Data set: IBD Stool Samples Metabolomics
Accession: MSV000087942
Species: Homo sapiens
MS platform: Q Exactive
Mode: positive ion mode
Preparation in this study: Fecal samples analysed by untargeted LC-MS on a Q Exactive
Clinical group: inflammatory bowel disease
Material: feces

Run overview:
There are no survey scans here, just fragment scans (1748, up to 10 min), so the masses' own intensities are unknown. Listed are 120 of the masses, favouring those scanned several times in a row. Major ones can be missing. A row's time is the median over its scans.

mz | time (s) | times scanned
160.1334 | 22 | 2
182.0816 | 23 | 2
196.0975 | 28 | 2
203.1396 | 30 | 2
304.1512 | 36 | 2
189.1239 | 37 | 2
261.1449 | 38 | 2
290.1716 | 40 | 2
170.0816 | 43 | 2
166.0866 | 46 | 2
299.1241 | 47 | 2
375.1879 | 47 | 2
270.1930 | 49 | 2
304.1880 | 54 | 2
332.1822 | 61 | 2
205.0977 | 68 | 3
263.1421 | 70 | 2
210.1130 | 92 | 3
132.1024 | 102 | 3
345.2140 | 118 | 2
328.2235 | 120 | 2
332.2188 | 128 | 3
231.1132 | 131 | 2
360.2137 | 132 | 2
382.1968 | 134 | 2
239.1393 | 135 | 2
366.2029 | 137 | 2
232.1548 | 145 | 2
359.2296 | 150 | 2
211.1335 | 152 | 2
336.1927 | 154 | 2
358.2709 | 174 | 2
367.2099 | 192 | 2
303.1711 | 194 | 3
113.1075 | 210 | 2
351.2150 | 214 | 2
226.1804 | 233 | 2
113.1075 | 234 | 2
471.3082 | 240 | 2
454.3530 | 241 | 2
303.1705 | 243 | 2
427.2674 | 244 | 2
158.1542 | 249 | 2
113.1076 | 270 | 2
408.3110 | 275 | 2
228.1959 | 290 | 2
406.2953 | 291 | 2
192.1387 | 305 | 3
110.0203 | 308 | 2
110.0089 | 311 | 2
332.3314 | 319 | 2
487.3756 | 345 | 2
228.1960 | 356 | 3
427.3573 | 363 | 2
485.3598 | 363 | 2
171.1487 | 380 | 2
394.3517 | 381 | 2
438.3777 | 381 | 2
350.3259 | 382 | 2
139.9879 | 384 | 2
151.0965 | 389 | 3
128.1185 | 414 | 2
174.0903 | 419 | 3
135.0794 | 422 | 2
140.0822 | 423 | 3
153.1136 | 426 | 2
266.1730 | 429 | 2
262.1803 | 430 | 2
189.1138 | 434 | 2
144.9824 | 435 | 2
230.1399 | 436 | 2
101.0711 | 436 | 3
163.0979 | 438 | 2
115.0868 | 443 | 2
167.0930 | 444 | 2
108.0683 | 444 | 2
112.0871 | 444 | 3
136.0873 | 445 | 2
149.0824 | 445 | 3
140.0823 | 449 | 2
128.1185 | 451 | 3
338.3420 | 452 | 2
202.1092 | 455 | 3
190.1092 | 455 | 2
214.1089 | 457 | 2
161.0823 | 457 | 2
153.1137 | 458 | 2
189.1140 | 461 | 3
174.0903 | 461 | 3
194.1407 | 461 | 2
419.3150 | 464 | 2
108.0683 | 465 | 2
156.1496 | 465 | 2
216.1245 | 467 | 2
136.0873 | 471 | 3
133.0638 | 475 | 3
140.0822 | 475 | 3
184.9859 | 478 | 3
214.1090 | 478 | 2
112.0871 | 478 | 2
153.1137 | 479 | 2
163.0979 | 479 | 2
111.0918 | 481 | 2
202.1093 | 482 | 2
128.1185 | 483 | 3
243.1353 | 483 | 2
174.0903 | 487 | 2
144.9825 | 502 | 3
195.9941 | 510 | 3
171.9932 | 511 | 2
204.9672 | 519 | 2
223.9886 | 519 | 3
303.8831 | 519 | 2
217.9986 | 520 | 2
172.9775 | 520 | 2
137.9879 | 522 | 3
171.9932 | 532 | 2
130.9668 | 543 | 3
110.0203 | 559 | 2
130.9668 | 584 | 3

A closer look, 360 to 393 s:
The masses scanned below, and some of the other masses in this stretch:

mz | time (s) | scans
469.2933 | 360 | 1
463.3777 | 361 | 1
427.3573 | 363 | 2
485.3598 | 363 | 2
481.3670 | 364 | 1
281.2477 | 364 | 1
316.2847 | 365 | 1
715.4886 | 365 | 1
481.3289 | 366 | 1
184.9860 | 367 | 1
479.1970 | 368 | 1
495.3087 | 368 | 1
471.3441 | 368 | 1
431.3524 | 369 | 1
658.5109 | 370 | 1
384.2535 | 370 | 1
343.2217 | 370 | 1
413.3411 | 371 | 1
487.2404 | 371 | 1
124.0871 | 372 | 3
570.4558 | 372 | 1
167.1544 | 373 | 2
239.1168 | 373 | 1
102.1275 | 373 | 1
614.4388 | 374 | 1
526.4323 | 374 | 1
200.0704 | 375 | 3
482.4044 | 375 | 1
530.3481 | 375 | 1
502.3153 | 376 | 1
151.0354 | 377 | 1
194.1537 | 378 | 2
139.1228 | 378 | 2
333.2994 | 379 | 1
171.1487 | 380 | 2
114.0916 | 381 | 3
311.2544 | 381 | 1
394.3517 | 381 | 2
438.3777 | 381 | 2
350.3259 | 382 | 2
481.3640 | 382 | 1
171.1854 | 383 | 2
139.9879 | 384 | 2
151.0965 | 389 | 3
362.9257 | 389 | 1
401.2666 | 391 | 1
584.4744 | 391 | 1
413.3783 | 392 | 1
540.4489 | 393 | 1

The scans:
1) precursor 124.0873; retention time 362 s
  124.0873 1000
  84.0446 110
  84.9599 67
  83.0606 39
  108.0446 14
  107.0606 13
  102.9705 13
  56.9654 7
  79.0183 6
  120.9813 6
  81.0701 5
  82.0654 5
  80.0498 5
Best ion formula, uncertain: C6H10N3+. This spectrum alone may not be enough to confirm it.

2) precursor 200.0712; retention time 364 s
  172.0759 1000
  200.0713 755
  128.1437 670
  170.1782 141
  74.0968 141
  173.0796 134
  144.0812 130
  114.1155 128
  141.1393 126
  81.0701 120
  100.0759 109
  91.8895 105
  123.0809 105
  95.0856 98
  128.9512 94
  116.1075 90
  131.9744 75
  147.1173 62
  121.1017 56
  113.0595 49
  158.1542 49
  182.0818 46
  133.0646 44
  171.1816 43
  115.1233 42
Best ion formula, uncertain: C12H10NO2+. This spectrum alone may not be enough to confirm it.

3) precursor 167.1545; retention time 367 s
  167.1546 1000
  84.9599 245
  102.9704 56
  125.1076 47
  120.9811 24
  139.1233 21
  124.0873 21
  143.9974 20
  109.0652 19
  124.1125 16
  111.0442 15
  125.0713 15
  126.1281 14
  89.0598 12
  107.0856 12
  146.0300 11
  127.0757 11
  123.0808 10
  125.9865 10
Best ion formula, uncertain: C10H19N2+. This spectrum alone may not be enough to confirm it.

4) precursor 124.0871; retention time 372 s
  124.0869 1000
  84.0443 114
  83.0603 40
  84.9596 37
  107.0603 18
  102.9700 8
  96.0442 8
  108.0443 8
Best ion formula, uncertain: C6H10N3+.

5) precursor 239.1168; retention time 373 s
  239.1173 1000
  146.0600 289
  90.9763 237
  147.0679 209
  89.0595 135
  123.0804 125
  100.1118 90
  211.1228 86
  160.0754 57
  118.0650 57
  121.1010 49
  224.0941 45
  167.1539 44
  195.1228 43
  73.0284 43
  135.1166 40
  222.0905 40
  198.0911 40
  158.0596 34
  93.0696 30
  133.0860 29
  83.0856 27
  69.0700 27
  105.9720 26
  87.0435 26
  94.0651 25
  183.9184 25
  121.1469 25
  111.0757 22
Mass differences fit NH3 to 222.0905, CO to 211.1228. Low-mass fragments fit 135.1166 C10H15+, 133.0860 C6H13O3+, 123.0804 C8H11O+, 121.1010 C9H13+, 118.0650 C8H8N+, 100.1118 C6H14N+, 94.0651 C6H8N+, 93.0696 C7H9+, 89.0595 C4H9O2+, 83.0856 C6H11+, 73.0284 C3H5O2+, 69.0700 C5H9+.

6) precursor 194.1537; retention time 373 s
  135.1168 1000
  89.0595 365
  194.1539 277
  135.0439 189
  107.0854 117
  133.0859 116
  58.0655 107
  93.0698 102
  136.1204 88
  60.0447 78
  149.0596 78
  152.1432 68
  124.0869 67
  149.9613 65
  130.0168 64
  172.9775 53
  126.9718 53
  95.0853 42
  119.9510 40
Best ion formula, uncertain: C12H20NO+. This spectrum alone may not be enough to confirm it. Estimated probability 0.73.
Peak assignments: m/z 194.1539 precursor | m/z 152.1432 C10H18N+ | m/z 135.1168 C10H15+ | m/z 107.0854 C8H11+ | m/z 95.0853 C7H11+ | m/z 93.0698 C7H9+ | m/z 60.0447 C2H6NO+ | m/z 58.0655 C3H8N+

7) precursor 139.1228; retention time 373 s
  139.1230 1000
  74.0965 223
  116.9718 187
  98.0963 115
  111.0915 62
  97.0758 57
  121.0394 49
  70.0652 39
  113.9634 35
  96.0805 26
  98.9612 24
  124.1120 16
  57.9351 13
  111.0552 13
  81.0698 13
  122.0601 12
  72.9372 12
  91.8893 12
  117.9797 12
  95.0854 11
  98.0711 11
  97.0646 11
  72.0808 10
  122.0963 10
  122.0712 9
Best ion formula, uncertain: C8H15N2+. This scan alone may not settle the call. Estimated probability 0.85.
Peak assignments: m/z 139.1230 precursor | m/z 122.0963 C8H12N+ | m/z 111.0915 C6H11N2+ | m/z 98.0963 C6H12N+ | m/z 97.0758 C5H9N2+ | m/z 96.0805 C6H10N+ | m/z 95.0854 C7H11+ | m/z 81.0698 C6H9+ | m/z 74.0965 C4H12N+ | m/z 72.0808 C4H10N+ | m/z 70.0652 C4H8N+

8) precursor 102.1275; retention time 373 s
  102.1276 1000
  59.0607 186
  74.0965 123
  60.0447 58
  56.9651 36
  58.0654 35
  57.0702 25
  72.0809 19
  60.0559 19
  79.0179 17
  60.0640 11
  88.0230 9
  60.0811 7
The ion is C6H16N+.

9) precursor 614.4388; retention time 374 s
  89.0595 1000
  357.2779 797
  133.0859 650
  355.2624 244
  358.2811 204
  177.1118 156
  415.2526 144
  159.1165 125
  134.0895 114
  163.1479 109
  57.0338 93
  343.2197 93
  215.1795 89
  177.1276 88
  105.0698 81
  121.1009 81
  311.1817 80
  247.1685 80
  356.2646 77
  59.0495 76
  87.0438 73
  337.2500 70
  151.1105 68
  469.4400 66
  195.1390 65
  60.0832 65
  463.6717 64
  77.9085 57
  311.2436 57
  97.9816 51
Low-mass fragments fit 163.1479 C12H19+, 133.0859 C6H13O3+, 121.1009 C9H13+, 105.0698 C8H9+, 89.0595 C4H9O2+, 87.0438 C4H7O2+, 59.0495 C3H7O+, 57.0338 C3H5O+.

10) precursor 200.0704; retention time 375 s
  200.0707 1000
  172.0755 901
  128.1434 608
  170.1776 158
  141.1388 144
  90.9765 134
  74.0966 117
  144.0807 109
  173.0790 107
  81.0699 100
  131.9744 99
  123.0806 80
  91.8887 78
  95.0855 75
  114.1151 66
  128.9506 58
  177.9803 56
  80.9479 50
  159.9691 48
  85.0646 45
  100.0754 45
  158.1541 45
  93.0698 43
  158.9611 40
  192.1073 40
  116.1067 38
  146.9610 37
Best ion formula, uncertain: C12H10NO2+. This spectrum alone may not be enough to confirm it.

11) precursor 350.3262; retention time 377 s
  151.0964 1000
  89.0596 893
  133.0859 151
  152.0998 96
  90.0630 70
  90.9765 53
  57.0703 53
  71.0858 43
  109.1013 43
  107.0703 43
[M+NH4]+ of C19H40O4; a weak lead is 2-[2-(2-tridecoxyethoxy)ethoxy]ethanol, CCCCCCCCCCCCCOCCOCCOCCO or something close to it. Estimated probability 0.50. Class: Organooxygen compounds.
Peak assignments: m/z 151.0964 C6H15O4+ | m/z 109.1013 C8H13+ | m/z 107.0703 C4H11O3+ | m/z 71.0858 C5H11+ | m/z 57.0703 C4H9+

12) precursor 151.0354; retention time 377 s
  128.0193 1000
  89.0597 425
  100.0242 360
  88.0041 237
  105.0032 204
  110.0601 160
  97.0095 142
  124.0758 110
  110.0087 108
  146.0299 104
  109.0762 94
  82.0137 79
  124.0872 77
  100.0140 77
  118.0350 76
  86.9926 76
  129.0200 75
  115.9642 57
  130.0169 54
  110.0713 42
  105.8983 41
Probably not a sample metabolite as such: magnesium adduct ion, MgC5H7N2O2+. This scan alone may not settle the call. Estimated probability 0.80.

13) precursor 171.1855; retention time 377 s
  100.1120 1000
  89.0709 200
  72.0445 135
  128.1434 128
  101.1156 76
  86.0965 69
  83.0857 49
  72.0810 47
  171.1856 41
C10H23N2+; most likely C10H22N2 as [M+H]+. No structure assigned. Estimated probability 0.87.
Peak assignments: m/z 171.1856 precursor | m/z 128.1434 C8H18N+ | m/z 100.1120 C6H14N+ | m/z 86.0965 C5H12N+ | m/z 83.0857 C6H11+ | m/z 72.0810 C4H10N+

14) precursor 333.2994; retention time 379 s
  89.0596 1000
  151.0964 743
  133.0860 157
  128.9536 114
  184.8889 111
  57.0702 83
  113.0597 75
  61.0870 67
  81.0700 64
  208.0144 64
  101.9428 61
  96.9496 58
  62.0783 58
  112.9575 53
Comes out with scan 11, and together they fit one molecule, C19H40O4, as [M+NH4]+ there and [M+H]+ here. [M+H]+ of C19H40O4; a weak lead is 2-[2-(2-tridecoxyethoxy)ethoxy]ethanol, CCCCCCCCCCCCCOCCOCCOCCO or something close to it. Estimated probability 0.68. Class: Organooxygen compounds.
Peak assignments: m/z 151.0964 C6H15O4+ | m/z 113.0597 C6H9O2+ | m/z 81.0700 C6H9+ | m/z 57.0702 C4H9+

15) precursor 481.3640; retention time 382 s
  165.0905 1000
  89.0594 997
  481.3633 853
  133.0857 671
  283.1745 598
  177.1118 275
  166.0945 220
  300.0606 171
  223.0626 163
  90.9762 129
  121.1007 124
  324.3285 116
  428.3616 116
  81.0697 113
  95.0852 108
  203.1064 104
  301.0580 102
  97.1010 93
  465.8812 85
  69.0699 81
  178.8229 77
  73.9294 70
Low-mass fragments fit 97.1010 C7H13+, 95.0852 C7H11+, 89.0594 C4H9O2+, 81.0697 C6H9+, 69.0699 C5H9+.

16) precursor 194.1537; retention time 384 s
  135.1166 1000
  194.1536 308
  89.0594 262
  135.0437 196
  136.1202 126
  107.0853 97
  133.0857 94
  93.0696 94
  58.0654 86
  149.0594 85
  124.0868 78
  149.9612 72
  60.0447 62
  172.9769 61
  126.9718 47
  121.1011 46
Best ion formula, uncertain: C12H20NO+. This spectrum alone may not be enough to confirm it. Estimated probability 0.73.
Peak assignments: m/z 194.1536 precursor | m/z 135.1166 C10H15+ | m/z 121.1011 C9H13+ | m/z 107.0853 C8H11+ | m/z 93.0696 C7H9+ | m/z 60.0447 C2H6NO+ | m/z 58.0654 C3H8N+

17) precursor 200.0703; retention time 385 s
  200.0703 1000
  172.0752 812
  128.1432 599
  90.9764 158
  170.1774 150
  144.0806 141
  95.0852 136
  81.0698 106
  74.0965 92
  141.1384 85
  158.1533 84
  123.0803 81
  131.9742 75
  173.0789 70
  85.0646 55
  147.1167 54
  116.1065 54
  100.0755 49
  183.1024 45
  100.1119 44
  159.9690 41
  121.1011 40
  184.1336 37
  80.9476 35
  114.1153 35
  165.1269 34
Best ion formula, uncertain: C12H10NO2+. This spectrum alone may not be enough to confirm it.

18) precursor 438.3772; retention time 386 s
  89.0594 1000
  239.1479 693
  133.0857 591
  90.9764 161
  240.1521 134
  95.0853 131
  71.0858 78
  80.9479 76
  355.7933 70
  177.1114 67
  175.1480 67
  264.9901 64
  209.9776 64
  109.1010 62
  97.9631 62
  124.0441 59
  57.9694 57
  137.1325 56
C23H52NO6+; most likely C23H48O6 as [M+NH4]+. No structure assigned. Estimated probability 0.87. Class: Organooxygen compounds.
Peak assignments: m/z 175.1480 C13H19+ | m/z 137.1325 C10H17+ | m/z 109.1010 C8H13+ | m/z 95.0853 C7H11+ | m/z 71.0858 C5H11+
Candidates for C23H48O6 [M+NH4]+, with the chance of each: 2-[2-[2-[2-(2-tridecoxyethoxy)ethoxy]ethoxy]ethoxy]ethanol, CCCCCCCCCCCCCOCCOCCOCCOCCOCCO (13%) | CCCCCCCCCCCC(C)OCCOCCOCCOCCOCCO (in silico) (8%) | CCCCCCCC(CCCCC)OCCOCCOCCOCCOCCO (3%) | not listed (76%)

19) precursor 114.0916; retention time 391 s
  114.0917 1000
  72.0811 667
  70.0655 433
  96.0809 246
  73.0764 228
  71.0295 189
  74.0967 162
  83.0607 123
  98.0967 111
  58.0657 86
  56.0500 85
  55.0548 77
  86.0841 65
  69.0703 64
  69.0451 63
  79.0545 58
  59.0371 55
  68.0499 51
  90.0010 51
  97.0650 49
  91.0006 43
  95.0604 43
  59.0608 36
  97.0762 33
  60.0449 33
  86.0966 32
C6H12NO+; most likely C6H11NO as [M+H]+. No structure assigned. Estimated probability 0.75.
Peak assignments: m/z 114.0917 precursor | m/z 97.0650 C6H9O+ | m/z 96.0809 C6H10N+ | m/z 86.0966 C5H12N+ | m/z 79.0545 C6H7+ | m/z 72.0811 C4H10N+ | m/z 70.0655 C4H8N+ | m/z 69.0703 C5H9+ | m/z 68.0499 C4H6N+ | m/z 60.0449 C2H6NO+ | m/z 58.0657 C3H8N+ | m/z 56.0500 C3H6N+ | m/z 55.0548 C4H7+

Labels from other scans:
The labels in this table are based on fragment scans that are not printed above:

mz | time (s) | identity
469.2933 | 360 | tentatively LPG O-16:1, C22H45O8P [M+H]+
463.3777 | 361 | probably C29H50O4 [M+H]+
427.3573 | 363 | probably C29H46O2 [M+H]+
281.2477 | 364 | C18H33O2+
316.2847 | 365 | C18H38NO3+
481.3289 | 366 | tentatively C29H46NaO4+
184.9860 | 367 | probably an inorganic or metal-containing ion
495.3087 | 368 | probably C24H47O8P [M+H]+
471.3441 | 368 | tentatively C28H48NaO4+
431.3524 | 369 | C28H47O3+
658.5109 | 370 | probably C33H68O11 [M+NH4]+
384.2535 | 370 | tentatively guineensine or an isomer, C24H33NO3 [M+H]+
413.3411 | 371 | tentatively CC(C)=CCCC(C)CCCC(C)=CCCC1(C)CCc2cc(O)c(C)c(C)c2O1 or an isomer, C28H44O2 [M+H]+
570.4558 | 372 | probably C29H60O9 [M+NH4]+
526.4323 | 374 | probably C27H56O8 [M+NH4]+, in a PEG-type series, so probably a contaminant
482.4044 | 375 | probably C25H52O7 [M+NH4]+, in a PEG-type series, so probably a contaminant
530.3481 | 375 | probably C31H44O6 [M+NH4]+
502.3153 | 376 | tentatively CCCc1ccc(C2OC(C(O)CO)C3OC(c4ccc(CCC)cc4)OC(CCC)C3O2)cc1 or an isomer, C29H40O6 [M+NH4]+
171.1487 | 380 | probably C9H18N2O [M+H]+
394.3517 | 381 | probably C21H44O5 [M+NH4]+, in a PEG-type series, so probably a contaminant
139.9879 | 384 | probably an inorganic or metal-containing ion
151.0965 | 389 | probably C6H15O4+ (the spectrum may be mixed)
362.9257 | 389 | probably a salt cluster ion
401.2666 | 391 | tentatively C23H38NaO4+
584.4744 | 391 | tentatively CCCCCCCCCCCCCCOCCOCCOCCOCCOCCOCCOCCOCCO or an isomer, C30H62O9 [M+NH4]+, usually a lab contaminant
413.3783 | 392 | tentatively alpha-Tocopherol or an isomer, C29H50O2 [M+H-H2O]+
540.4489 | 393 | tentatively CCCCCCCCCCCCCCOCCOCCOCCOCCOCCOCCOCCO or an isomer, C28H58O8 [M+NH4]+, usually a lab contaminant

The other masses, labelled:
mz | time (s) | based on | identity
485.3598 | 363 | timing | probably [M+Na]+ of the molecule that gives 463.3777 (C29H50O4)
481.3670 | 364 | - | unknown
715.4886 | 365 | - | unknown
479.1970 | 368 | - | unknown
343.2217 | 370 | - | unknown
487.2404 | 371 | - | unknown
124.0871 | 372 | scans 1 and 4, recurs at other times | tentatively C6H10N3+ (perhaps background, or a peak's tail)
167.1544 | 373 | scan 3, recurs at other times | tentatively C10H19N2+ (perhaps background, or a peak's tail)
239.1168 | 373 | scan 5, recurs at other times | unknown (perhaps background, or a peak's tail)
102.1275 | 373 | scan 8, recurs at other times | probably C6H16N+ (perhaps background, or a peak's tail)
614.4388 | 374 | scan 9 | unknown
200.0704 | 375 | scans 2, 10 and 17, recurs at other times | tentatively C12H10NO2+ (perhaps background, or a peak's tail)
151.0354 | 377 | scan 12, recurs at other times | probably a magnesium adduct ion (perhaps background, or a peak's tail)
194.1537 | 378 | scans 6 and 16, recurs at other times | tentatively C12H20NO+ (perhaps background, or a peak's tail)
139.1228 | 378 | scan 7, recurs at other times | tentatively C8H15N2+ (perhaps background, or a peak's tail)
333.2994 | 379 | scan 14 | tentatively 2-[2-(2-tridecoxyethoxy)ethoxy]ethanol or an isomer, C19H40O4 [M+H]+, usually a lab contaminant
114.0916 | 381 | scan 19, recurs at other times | probably C6H11NO [M+H]+ (perhaps background, or a peak's tail)
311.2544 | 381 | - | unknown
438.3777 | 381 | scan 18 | probably C23H48O6 [M+NH4]+, in a PEG-type series, so probably a contaminant
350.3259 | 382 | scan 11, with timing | probably [M+NH4]+ of the molecule that gives 333.2994 (tentatively 2-[2-(2-tridecoxyethoxy)ethoxy]ethanol or an isomer), usually a lab contaminant
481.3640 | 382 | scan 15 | unknown
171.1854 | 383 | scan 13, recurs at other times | probably C10H22N2 [M+H]+ (perhaps background, or a peak's tail)

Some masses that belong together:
- At 361 s, 2 masses probably come from one molecule, C29H50O4: 463.3777 [M+H]+ and 485.3598 [M+Na]+.
- At 379 s, 2 masses probably come from one molecule, tentatively 2-[2-(2-tridecoxyethoxy)ethoxy]ethanol or an isomer (C19H40O4), usually a lab contaminant: 333.2994 [M+H]+ and 350.3259 [M+NH4]+.